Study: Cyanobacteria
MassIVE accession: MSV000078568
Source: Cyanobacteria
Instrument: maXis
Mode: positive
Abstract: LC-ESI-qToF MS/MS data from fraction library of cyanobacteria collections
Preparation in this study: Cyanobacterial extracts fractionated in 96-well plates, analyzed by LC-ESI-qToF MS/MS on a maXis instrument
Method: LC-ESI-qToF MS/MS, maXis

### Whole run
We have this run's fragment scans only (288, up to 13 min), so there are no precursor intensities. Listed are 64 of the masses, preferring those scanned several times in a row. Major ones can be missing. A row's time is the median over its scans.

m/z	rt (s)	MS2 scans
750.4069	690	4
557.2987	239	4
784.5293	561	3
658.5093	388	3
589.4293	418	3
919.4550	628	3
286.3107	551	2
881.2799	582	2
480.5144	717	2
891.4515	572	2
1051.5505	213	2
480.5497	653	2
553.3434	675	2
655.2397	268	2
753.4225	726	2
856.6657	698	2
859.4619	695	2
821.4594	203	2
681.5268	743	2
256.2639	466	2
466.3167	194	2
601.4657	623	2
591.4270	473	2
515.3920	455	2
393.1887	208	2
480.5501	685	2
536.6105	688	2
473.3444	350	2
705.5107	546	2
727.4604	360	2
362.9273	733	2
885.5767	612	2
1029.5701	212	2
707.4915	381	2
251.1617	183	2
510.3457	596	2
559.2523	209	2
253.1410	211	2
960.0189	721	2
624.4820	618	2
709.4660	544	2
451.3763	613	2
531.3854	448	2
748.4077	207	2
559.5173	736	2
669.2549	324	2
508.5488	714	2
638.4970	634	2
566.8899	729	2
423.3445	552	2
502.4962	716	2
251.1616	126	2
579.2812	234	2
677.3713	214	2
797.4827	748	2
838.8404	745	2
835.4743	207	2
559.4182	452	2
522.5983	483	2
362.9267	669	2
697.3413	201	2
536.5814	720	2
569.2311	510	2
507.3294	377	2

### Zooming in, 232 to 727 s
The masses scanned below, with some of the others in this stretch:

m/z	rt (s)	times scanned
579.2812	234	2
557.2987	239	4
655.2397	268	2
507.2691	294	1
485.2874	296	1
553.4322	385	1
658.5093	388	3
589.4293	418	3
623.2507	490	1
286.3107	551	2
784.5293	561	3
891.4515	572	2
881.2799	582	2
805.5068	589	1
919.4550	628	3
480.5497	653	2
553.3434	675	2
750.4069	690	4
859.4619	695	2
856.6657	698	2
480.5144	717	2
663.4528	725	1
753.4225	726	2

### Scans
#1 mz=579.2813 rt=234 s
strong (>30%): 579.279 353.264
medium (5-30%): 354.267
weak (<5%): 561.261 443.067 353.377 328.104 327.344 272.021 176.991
Ion C25H48NaO11S+, likely [M+Na]+ of C25H48O11S; structure open. (p = 0.92). Likely class: Glycerolipids. This ion alone may not settle the call.
Peak formulas, by exact mass:
579.279: C25H48NaO11S+ (precursor)
353.264: C19H38NaO4+

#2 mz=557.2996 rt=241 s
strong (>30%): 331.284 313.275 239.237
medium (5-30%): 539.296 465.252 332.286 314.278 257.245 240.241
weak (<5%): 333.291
Ion C25H49O11S+, likely [M+H]+ of C25H48O11S; structure open. (p = 0.97).
Peak formulas, by exact mass:
465.252: C22H41O8S+ loss of C3H8O3
331.284: C19H39O4+
313.275: C19H37O3+
257.245: C16H33O2+
239.237: C16H31O+

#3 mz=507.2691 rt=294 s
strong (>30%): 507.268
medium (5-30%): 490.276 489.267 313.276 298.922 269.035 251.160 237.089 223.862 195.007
Composition C22H45NaO9P+; not identified further. This ion alone may not settle the call.

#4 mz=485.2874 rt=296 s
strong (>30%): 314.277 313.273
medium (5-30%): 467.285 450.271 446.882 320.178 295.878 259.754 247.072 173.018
Lipid LPG 16:0 (C22H45O9P, [M+H]+); chains and positions are not fixed. (p = 0.94).
Peak formulas, by exact mass:
313.273: C19H37O3+
247.072: C10H16O5P+

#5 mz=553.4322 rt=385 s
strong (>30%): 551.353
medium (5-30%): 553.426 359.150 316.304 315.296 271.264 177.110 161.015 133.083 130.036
Best ion formula, uncertain: C29H61O9+. This ion alone may not settle the call. Some main peaks are unassigned, so the spectrum may be mixed.

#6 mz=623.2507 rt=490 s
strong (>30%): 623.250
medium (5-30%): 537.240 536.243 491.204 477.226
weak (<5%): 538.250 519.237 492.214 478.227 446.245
Best ion formula, uncertain: C35H35N4O7+. (p = 0.54).
Structure candidates for C35H34N4O7 [M+H]+, most likely first:
C=CC1=C(C)C2=NC1=CC1=NC(=CC3=NC4=C(C5=NC(=C2)C(C)C5CCC(=O)O)C(O)(C(=O)OC)OC(=O)C4=C3C)C(CC)=C1C (in silico) (0.12)
not listed (0.88)

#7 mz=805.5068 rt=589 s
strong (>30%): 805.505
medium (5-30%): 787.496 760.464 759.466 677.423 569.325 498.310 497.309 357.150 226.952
Ion C43H74NaO12+, likely [M+Na]+ of C43H74O12; structure open. A better scan would help confirm this. (p = 0.72).
Peak formulas, by exact mass:
805.505: C43H74NaO12+ (precursor)
787.496: C43H72NaO11+ loss of H2O
759.466: C41H68NaO11+ loss of C2H6O

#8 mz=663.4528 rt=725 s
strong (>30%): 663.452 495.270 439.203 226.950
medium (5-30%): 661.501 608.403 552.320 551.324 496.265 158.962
Composition C42H64O4P+; not identified further. (p = 0.98).
Structure candidates for C42H63O4P [M+H]+, most likely first:
Tris(2,4-di-tert-butylphenyl)phosphate, CC(C)(C)c1ccc(OP(=O)(Oc2ccc(C(C)(C)C)cc2C(C)(C)C)Oc2ccc(C(C)(C)C)cc2C(C)(C)C)c(C(C)(C)C)c1 (0.22)
tris(2,5-ditert-butylphenyl) phosphate, CC(C)(C)c1ccc(C(C)(C)C)c(OP(=O)(Oc2cc(C(C)(C)C)ccc2C(C)(C)C)Oc2cc(C(C)(C)C)ccc2C(C)(C)C)c1 (0.04)
tris(2,6-ditert-butylphenyl) phosphate, CC(C)(C)c1cccc(C(C)(C)C)c1OP(=O)(Oc1c(C(C)(C)C)cccc1C(C)(C)C)Oc1c(C(C)(C)C)cccc1C(C)(C)C (0.03)
not listed (0.71)
Peak formulas, by exact mass:
663.452: C42H64O4P+ (precursor)
551.324: C34H48O4P+
495.270: C30H40O4P+
439.203: C26H32O4P+

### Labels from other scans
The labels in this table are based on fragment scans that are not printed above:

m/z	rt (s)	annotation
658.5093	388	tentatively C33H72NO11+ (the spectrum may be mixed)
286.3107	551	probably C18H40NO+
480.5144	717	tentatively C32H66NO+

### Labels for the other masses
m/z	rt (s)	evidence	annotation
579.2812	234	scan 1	probably C25H48O11S [M+Na]+
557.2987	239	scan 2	probably C25H48O11S [M+H]+
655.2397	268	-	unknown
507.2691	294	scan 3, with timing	probably [M+Na]+ of the molecule that gives 485.2874 (LPG 16:0)
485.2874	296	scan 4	LPG 16:0, C22H45O9P [M+H]+
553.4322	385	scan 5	tentatively C29H61O9+ (the spectrum may be mixed)
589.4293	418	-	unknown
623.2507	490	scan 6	tentatively C35H35N4O7+
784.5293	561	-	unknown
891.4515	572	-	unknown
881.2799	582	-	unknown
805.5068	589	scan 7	probably C43H74O12 [M+Na]+
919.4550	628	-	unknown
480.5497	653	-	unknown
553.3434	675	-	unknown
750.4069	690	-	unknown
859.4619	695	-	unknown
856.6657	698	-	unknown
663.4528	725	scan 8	C42H64O4P+
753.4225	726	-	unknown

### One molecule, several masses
- At 296 s, 2 masses probably come from one molecule, LPG 16:0 (C22H45O9P): 485.2874 [M+H]+ and 507.2691 [M+Na]+.